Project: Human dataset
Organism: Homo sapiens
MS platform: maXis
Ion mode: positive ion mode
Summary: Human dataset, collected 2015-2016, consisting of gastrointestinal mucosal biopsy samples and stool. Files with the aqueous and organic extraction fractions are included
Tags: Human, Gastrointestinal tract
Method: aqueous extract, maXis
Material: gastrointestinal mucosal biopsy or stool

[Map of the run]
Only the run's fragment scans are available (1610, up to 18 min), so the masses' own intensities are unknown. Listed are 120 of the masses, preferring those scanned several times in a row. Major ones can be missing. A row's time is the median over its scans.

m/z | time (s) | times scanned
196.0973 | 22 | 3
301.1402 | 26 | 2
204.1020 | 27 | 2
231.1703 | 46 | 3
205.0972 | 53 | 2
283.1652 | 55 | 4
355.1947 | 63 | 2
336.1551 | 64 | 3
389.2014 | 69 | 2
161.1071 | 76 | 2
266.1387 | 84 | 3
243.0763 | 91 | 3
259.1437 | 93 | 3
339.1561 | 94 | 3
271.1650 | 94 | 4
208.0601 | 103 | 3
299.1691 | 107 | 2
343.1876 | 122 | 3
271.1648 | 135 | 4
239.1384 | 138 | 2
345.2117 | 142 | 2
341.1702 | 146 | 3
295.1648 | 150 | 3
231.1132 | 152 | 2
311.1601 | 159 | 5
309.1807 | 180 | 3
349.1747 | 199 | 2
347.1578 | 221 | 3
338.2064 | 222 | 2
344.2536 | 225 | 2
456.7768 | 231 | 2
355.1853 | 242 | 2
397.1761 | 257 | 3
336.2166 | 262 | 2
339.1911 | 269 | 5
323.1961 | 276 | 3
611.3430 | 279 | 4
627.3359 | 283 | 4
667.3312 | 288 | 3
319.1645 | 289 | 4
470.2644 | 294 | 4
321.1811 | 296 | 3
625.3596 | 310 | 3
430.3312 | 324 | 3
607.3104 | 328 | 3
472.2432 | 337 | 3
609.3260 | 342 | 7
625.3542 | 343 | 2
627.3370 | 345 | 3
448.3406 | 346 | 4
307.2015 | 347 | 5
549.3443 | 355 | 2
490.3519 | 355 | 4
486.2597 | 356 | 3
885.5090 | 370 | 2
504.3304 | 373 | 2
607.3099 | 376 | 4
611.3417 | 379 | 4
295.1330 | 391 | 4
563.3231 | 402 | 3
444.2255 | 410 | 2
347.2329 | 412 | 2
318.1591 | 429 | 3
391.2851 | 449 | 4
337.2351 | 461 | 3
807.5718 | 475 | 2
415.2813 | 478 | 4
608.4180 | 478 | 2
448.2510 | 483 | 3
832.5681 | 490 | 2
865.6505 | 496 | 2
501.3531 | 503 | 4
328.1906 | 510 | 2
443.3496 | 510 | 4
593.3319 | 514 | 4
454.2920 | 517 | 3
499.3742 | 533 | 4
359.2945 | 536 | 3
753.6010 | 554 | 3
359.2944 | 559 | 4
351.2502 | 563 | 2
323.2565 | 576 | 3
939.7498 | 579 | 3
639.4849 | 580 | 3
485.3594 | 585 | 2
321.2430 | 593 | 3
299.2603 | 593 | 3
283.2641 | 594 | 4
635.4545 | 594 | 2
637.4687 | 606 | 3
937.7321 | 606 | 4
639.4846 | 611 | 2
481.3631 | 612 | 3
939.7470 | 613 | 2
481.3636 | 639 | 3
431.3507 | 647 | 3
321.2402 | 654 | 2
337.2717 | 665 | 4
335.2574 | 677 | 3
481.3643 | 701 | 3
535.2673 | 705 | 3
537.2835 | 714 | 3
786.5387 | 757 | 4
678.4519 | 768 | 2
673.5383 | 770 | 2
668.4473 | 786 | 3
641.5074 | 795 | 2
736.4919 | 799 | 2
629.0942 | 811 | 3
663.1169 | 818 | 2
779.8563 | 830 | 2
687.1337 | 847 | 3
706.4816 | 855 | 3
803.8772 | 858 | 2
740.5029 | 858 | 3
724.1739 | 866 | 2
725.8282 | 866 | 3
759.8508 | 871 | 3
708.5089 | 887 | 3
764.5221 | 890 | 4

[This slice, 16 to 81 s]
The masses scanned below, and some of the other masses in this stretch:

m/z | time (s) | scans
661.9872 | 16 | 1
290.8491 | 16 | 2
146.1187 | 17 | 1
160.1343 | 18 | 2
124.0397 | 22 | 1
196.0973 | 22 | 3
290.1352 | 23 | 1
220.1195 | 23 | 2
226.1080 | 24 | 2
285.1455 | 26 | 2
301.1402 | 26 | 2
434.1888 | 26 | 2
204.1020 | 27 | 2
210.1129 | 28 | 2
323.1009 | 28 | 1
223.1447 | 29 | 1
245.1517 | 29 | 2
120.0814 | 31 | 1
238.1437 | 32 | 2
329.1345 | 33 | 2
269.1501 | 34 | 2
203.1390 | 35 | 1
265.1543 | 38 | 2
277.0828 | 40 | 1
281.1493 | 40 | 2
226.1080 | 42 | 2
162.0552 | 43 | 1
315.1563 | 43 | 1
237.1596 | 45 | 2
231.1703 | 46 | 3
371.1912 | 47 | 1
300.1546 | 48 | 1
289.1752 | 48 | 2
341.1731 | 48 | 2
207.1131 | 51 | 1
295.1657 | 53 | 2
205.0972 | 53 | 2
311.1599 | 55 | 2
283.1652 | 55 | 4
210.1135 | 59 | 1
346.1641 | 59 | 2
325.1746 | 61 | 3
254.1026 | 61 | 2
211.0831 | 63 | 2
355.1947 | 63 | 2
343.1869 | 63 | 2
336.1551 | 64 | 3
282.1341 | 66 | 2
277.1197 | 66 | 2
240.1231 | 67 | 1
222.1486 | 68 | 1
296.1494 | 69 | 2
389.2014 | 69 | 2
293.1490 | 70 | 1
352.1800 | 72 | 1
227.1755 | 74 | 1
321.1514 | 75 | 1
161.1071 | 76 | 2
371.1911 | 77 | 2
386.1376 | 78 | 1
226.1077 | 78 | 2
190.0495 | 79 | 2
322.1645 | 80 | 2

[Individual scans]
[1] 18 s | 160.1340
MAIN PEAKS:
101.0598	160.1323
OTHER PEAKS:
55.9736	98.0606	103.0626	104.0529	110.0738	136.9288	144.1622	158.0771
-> Best ion formula, uncertain: C8H18NO2+. A better scan would help confirm this.

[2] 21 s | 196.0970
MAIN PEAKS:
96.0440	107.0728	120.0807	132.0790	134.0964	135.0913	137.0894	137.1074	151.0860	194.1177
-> C10H14NO3+; most likely C10H13NO3 as [M+H]+. No structure assigned. Much of the strong signal is not assigned to this ion.

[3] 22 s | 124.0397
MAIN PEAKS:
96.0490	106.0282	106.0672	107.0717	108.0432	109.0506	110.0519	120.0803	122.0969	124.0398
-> The ion is C6H6NO2+. A better scan would help confirm this. Much of the strong signal is not assigned to this ion.

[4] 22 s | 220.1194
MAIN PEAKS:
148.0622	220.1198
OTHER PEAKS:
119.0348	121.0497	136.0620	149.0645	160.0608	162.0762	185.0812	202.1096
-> Tentatively Zeatin, CC(=CCNc1nc[nH]c2ncnc1-2)CO (C10H13N5O, [M+H]+). Class: Imidazopyrimidines.
Structure candidates for C10H13N5O [M+H]+, most likely first: Zeatin, CC(=CCNc1nc[nH]c2ncnc1-2)CO (0.57) | 3-ethyl-1-(7H-purin-6-yl)azetidin-3-ol, CCC1(O)CN(c2ncnc3nc[nH]c23)C1 (0.09) | none of these (0.34)
Peak assignments: 119.0348: C5H3N4+ | 136.0620: C5H6N5+ (loss of C5H8O) | 148.0622: C6H6N5+ (loss of C4H8O) | 160.0608: C7H6N5+ (loss of C3H8O) | 185.0812: C10H9N4+ (loss of H2O + NH3) | 202.1096: C10H12N5+ (loss of H2O) | 220.1198: C10H14N5O+ precursor

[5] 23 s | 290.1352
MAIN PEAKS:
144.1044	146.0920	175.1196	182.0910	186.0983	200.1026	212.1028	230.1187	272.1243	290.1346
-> Precursor loses H2O to 272.1243. Fragments with one fitting formula: 146.0920 C5H12N3O2+. Ranked ion formulas (unconfirmed): C11H20N3O6+, score 0.17.

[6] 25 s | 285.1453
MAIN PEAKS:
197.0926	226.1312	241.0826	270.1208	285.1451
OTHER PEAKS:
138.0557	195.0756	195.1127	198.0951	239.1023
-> [M+H]+ of C13H20N2O5. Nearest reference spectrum Palythene, CC=CNC1=C(OC)C(=NCC(=O)O)CC(O)(CO)C1; the fit is partial, so an isomer is as likely. Could also be CCC=NC1=C(OC)C(=NCC(=O)O)CC(O)(CO)C1.
Peak assignments: 138.0557: C7H8NO2+ | 195.1127: C10H15N2O2+ (loss of C3H6O3) | 197.0926: C9H13N2O3+ (loss of C4H8O2) | 226.1312: C11H18N2O3+• | 239.1023: C11H15N2O4+ (loss of C2H6O) | 241.0826: C10H13N2O5+ (loss of C3H8) | 270.1208: C12H18N2O5+• | 285.1451: C13H21N2O5+ precursor

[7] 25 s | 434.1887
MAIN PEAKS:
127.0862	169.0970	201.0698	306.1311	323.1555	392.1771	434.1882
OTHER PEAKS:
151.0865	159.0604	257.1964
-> C17H32N5O4S2+; most likely C17H31N5O4S2 as [M+H]+. No structure assigned. A better scan would help confirm this.
Peak assignments: 127.0862: C6H11N2O+ | 151.0865: C8H11N2O+ | 169.0970: C8H13N2O2+ | 257.1964: C12H25N4O2+ | 306.1311: C12H24N3O2S2+ | 323.1555: C12H27N4O2S2+ | 392.1771: C15H30N5O3S2+ (loss of C2H2O) | 434.1882: C17H32N5O4S2+ precursor

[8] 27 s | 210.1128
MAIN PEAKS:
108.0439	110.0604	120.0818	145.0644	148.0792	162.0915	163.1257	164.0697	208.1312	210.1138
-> C11H16NO3+; most likely C11H15NO3 as [M+H]+. No structure assigned.

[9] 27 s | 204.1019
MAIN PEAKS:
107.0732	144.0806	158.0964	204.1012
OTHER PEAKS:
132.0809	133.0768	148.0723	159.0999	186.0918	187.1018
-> C12H14NO2+; most likely C12H13NO2 as [M+H]+. No structure assigned.

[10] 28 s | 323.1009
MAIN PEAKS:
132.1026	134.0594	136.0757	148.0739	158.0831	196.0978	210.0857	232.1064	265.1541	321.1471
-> Appears at about the same time as scan 6, and the two masses fit one molecule, C13H20N2O5, as [M+H]+ there and [M+K]+ here. That would make the ion C13H20KN2O5+.
Peak assignments: 132.1026: C6H14NO2+ | 134.0594: C8H8NO+ | 136.0757: C8H10NO+ | 158.0831: C10H10N2+• | 196.0978: C10H14NO3+

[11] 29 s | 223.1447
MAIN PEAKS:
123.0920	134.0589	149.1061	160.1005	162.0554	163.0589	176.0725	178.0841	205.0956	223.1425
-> Best ion formula, uncertain: C12H19N2O2+. A better scan would help confirm this.

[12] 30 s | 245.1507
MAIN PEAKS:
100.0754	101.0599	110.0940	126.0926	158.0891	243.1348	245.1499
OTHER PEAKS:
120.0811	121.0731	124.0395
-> Fragments with one fitting formula: 101.0599 C5H9O2+.

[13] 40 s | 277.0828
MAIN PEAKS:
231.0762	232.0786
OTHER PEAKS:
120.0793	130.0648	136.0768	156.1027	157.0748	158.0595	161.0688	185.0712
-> Precursor loses CH2O2 to 231.0762. Ranked ion formulas (unconfirmed): C13H13N2O5+, score 0.72. Top candidate: [M+H]+ of C13H12N2O5. Assuming C13H13N2O5+: assigned ions: 231.0762 C12H11N2O3+, 185.0712 C11H9N2O+, 158.0595 C10H8NO+, 130.0648 C9H8N+.

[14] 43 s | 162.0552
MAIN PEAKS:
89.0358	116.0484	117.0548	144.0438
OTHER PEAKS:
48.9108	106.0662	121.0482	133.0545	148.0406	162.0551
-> C9H8NO2+; most likely C9H7NO2 as [M+H]+. No structure assigned.
Structure candidates for C9H7NO2 [M+H]+, most likely first: Quinoline-4,8-diol, Oc1ccnc2c(O)cccc12 (0.07) | Jineol, Oc1cnc2c(O)cccc2c1 (0.06) | none of these (0.87)
Peak assignments: 116.0484: C8H6N+ (loss of CH2O2) | 144.0438: C9H6NO+ (loss of H2O) | 162.0551: C9H8NO2+ precursor

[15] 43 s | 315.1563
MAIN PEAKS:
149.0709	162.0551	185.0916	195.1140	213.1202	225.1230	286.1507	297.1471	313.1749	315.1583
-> Precursor loses H2O to 297.1471.

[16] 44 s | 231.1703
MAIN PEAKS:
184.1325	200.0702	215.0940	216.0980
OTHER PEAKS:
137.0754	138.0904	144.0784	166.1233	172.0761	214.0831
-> No confident match or formula.

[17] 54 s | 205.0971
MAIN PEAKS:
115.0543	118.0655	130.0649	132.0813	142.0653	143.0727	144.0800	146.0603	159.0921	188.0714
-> Level 2: Tryptophan | C11H12N2O2 | [M+H]+ | NC(Cc1c[nH]c2ccccc12)C(=O)O No standard was run, so an isomer is possible.
Peak assignments: 115.0543: C9H7+ (loss of C2H6N2O2) | 118.0655: C8H8N+ (piece *c1c[nH]c2ccccc12) | 130.0649: C9H8N+ indolylmethyl (quinolinium) | 132.0813: C9H10N+ (piece *Cc1c[nH]c2ccccc12) | 142.0653: C10H8N+ (loss of CH5NO2) | 143.0727: C10H9N+• | 144.0800: C10H10N+ (loss of CH3NO2) | 146.0603: C9H8NO+ (loss of C2H5NO) | 159.0921: C10H11N2+ tryptophan immonium | 188.0714: C11H10NO2+ (loss of NH3)

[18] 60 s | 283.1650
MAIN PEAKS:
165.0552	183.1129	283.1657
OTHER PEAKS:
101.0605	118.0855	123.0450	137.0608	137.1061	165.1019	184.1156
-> C14H23N2O4+; most likely C14H22N2O4 as [M+H]+. No structure assigned.
Peak assignments: 101.0605: C5H9O2+ | 118.0855: C5H12NO2+ | 165.0552: C9H9O3+ | 165.1019: C9H13N2O+ | 183.1129: C9H15N2O2+ | 283.1657: C14H23N2O4+ precursor

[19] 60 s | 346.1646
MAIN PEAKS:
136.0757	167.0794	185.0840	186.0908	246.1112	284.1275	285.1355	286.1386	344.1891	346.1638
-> Best ion formula, uncertain: C19H24NO5+.
Structure candidates, most likely first: COC(=O)C12CCC(=O)c3ccc(C)c(c31)N(C(=O)OC(C)(C)C)C2 as [M+H]+ (0.07) | COC(=O)C12CCC(=O)c3c(C)ccc(c31)N(C(=O)OC(C)(C)C)C2 as [M+H]+ (0.04) | CC(=O)OCC12CCC(C)=CC1OC1C3(O)N=C(C)OC3C2(C)C12CO2 as [M+H-H2O]+ (0.03) | none of these (0.86)
Peak assignments: 136.0757: C8H10NO+ | 185.0840: C12H11NO+• | 186.0908: C12H12NO+ | 246.1112: C14H16NO3+ | 284.1275: C17H18NO3+ (loss of C2H6O2) | 285.1355: C17H19NO3+• | 346.1638: C19H24NO5+ precursor

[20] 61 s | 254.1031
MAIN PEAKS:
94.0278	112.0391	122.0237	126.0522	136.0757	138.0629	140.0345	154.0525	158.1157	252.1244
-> C12H16NO5+; most likely C12H15NO5 as [M+H]+. No structure assigned.
Peak assignments: 94.0278: C5H4NO+ | 112.0391: C5H6NO2+ | 122.0237: C6H4NO2+ | 136.0757: C8H10NO+ | 140.0345: C6H6NO3+

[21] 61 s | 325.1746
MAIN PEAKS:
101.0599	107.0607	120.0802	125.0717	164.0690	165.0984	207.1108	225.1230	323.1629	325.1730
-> Fragments with one fitting formula: 125.0717 C6H9N2O+, 120.0802 C8H10N+, 101.0599 C5H9O2+. Ranked ion formulas (unconfirmed): C16H25N2O5+, score 0.09.

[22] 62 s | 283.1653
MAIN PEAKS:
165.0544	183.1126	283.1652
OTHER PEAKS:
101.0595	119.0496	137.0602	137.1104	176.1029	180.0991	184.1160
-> C14H23N2O4+; most likely C14H22N2O4 as [M+H]+. No structure assigned.
Peak assignments: 101.0595: C5H9O2+ | 119.0496: C8H7O+ | 137.0602: C8H9O2+ | 165.0544: C9H9O3+ | 183.1126: C9H15N2O2+ | 283.1652: C14H23N2O4+ precursor

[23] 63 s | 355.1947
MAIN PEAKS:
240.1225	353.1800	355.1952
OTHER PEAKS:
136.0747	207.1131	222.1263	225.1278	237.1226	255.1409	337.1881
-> No annotation.

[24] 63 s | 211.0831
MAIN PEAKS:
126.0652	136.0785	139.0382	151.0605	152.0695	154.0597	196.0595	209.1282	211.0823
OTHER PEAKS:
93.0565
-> C8H11N4O3+; most likely C8H10N4O3 as [M+H]+. No structure assigned. Class: Imidazopyrimidines.
Structure candidates for C8H10N4O3 [M+H]+, most likely first: 1,3,7-trimethyluric acid, Cn1c(=O)c2c(nc(O)n2C)n(C)c1=O (0.34) | 1,7,9-trimethyl-3H-purine-2,6,8-trione, Cn1c(=O)[nH]c2c(c1=O)n(C)c(=O)n2C (0.04) | 2-methoxy-1,7-dimethyl-9H-purine-6,8-dione, COc1nc2nc(O)n(C)c2c(=O)n1C (in silico) (0.03) | none of these (0.59)
Peak assignments: 93.0565: C6H7N+• | 126.0652: C5H8N3O+ (loss of C3H3NO2) | 151.0605: C6H7N4O+ (loss of C2H4O2) | 152.0695: C6H8N4O+• | 196.0595: C7H8N4O3+• | 211.0823: C8H11N4O3+ precursor

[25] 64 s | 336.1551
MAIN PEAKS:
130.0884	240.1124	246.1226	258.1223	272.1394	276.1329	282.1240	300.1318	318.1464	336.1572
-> C16H22N3O5+; most likely C16H21N3O5 as [M+H]+. No structure assigned.
Peak assignments: 240.1124: C14H14N3O+ | 246.1226: C13H16N3O2+ (loss of C3H6O3) | 258.1223: C14H16N3O2+ (loss of C2H6O3) | 272.1394: C15H18N3O2+ (loss of CH2O2 + H2O) | 276.1329: C14H18N3O3+ (loss of C2H4O2) | 282.1240: C16H16N3O2+ (loss of 3 H2O) | 318.1464: C16H20N3O4+ (loss of H2O) | 336.1572: C16H22N3O5+ precursor

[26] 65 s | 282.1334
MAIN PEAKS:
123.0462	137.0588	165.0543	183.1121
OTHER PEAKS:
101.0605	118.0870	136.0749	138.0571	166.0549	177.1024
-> The ion is C14H20NO5+.
Peak assignments: 101.0605: C5H9O2+ | 118.0870: C5H12NO2+ | 136.0749: C8H10NO+ | 137.0588: C8H9O2+ | 165.0543: C9H9O3+

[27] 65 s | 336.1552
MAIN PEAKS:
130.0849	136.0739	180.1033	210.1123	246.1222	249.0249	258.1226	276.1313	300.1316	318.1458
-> C16H22N3O5+; most likely C16H21N3O5 as [M+H]+. No structure assigned.
Structure candidates for C16H21N3O5 [M+H]+, most likely first: Cc1nccn1-c1cccc(NCC(=O)C(O)C(O)C(O)CO)c1 (in silico) (0.05) | Cn1nc(-c2ccccc2)cc1NCC(=O)C(O)C(O)C(O)CO (in silico) (0.05) | none of these (0.90)
Peak assignments: 210.1123: C11H16NO3+ | 246.1222: C13H16N3O2+ (loss of C3H6O3) | 258.1226: C14H16N3O2+ (loss of C2H6O3) | 318.1458: C16H20N3O4+ (loss of H2O)

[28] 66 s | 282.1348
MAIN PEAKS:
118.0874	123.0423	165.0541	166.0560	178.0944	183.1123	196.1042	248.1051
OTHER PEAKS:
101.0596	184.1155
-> The ion is C14H20NO5+. A better scan would help confirm this.

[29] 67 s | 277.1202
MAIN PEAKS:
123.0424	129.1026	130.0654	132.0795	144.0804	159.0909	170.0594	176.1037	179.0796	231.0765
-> Fragments with one fitting formula: 159.0909 C10H11N2+, 144.0804 C10H10N+, 130.0654 C9H8N+, 129.1026 C6H13N2O+.

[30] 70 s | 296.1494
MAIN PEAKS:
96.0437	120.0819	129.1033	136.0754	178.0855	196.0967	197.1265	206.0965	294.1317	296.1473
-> C15H22NO5+; most likely C15H21NO5 as [M+H]+. No structure assigned.

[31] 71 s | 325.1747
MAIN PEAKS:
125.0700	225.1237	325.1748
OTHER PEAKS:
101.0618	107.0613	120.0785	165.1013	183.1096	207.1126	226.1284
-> C16H25N2O5+; most likely C16H24N2O5 as [M+H]+. No structure assigned. A better scan would help confirm this.
Structure candidates for C16H24N2O5 [M+H]+, most likely first: Z-DAP(BOC)-OL, CC(C)(C)OC(=O)NCC(CO)NC(=O)OCc1ccccc1 (0.06) | CC(C)(C)OC(=O)NC(CO)CNC(=O)OCc1ccccc1 (0.06) | none of these (0.88)
Peak assignments: 107.0613: C6H7N2+ | 125.0700: C6H9N2O+ | 165.1013: C9H13N2O+ | 207.1126: C11H15N2O2+ | 225.1237: C11H17N2O3+ | 325.1748: C16H25N2O5+ precursor

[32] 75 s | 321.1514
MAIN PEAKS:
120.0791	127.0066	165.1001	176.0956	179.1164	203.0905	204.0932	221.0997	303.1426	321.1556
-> Unknown.

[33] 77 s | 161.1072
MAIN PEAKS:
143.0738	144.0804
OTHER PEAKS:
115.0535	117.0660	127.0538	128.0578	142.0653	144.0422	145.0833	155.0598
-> Likely Tryptamine, NCCc1c[nH]c2ccccc12 (C10H12N2, [M+H]+).
Structure candidates for C10H12N2 [M+H]+, most likely first: Tryptamine, NCCc1c[nH]c2ccccc12 (0.81) | none of these (0.19)
Peak assignments: 115.0535: C9H7+ (loss of CH6N2) | 143.0738: C10H9N+• | 144.0804: C10H10N+ (loss of NH3)

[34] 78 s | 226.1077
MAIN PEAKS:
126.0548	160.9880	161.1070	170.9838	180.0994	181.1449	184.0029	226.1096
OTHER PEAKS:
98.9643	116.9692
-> Best ion formula, uncertain: C11H16NO4+. Much of the strong signal is not assigned to this ion.

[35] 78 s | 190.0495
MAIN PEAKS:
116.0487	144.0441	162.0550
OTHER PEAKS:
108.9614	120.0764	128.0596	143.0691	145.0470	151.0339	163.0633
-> C10H8NO3+; most likely C10H7NO3 as [M+H]+. No structure assigned.
Structure candidates for C10H7NO3 [M+H]+, most likely first: Kynurenic acid, O=C(O)c1cc(=O)c2ccccc2[nH]1 (0.35) | 8-hydroxy-2-quinolinecarboxylic acid, O=C(O)c1ccc2cccc(O)c2n1 (0.08) | none of these (0.57)
Peak assignments: 116.0487: C8H6N+ (loss of C2H2O3) | 144.0441: C9H6NO+ (loss of CH2O2) | 162.0550: C9H8NO2+ (loss of CO)

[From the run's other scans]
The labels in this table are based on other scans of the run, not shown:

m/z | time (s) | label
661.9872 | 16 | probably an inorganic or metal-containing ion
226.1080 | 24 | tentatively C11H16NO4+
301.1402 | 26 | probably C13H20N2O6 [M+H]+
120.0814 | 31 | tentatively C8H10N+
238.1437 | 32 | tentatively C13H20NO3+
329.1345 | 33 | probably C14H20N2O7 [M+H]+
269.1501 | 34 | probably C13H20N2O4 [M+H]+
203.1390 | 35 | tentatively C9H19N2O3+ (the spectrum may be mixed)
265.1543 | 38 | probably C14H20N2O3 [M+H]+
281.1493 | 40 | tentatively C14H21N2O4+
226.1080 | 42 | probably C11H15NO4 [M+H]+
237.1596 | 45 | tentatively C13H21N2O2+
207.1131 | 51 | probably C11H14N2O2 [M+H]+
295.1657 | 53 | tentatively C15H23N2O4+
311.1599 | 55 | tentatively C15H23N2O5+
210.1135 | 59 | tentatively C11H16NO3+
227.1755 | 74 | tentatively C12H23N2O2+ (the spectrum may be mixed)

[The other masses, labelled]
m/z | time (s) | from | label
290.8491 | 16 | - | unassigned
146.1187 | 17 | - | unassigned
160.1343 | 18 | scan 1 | tentatively C8H18NO2+
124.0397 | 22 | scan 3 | probably C6H6NO2+ (the spectrum may be mixed)
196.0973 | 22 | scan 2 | probably C10H13NO3 [M+H]+ (the spectrum may be mixed)
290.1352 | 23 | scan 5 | unassigned
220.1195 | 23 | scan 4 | tentatively Zeatin, C10H13N5O [M+H]+
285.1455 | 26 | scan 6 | tentatively Palythene or an isomer, C13H20N2O5 [M+H]+
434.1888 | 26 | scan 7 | probably C17H31N5O4S2 [M+H]+
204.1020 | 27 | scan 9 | probably C12H13NO2 [M+H]+
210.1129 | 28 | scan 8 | probably C11H15NO3 [M+H]+
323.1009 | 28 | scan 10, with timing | probably [M+K]+ of the molecule that gives 285.1455 (tentatively Palythene or an isomer)
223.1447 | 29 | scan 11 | tentatively C12H19N2O2+
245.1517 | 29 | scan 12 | unassigned
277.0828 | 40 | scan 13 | unassigned
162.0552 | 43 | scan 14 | probably C9H7NO2 [M+H]+
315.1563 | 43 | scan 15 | unassigned
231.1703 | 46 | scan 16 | unassigned
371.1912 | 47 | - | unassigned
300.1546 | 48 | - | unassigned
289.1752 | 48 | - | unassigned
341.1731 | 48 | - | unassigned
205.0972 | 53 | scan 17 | putatively Tryptophan, C11H12N2O2 [M+H]+
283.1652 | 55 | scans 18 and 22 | probably C14H22N2O4 [M+H]+
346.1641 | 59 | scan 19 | tentatively C19H24NO5+
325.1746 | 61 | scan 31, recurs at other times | probably C16H24N2O5 [M+H]+ (perhaps background, or a peak's tail)
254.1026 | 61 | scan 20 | probably C12H15NO5 [M+H]+
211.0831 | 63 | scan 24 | probably C8H10N4O3 [M+H]+
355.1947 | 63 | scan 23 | unassigned
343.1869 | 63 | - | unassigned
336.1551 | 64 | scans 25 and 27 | probably C16H21N3O5 [M+H]+
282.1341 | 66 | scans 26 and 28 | C14H20NO5+
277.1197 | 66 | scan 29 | unassigned
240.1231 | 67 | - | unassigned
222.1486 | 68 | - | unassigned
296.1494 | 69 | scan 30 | probably C15H21NO5 [M+H]+
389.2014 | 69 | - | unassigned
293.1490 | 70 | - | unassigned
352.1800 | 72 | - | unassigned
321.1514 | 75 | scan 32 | unassigned
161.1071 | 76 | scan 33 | likely Tryptamine, C10H12N2 [M+H]+
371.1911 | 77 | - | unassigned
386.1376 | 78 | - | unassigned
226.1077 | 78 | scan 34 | tentatively C11H16NO4+ (the spectrum may be mixed)
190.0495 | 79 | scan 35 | probably C10H7NO3 [M+H]+
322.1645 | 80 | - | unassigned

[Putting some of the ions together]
- At 26 s, 2 masses probably come from one molecule, tentatively Palythene or an isomer (C13H20N2O5): 285.1455 [M+H]+ and 323.1009 [M+K]+.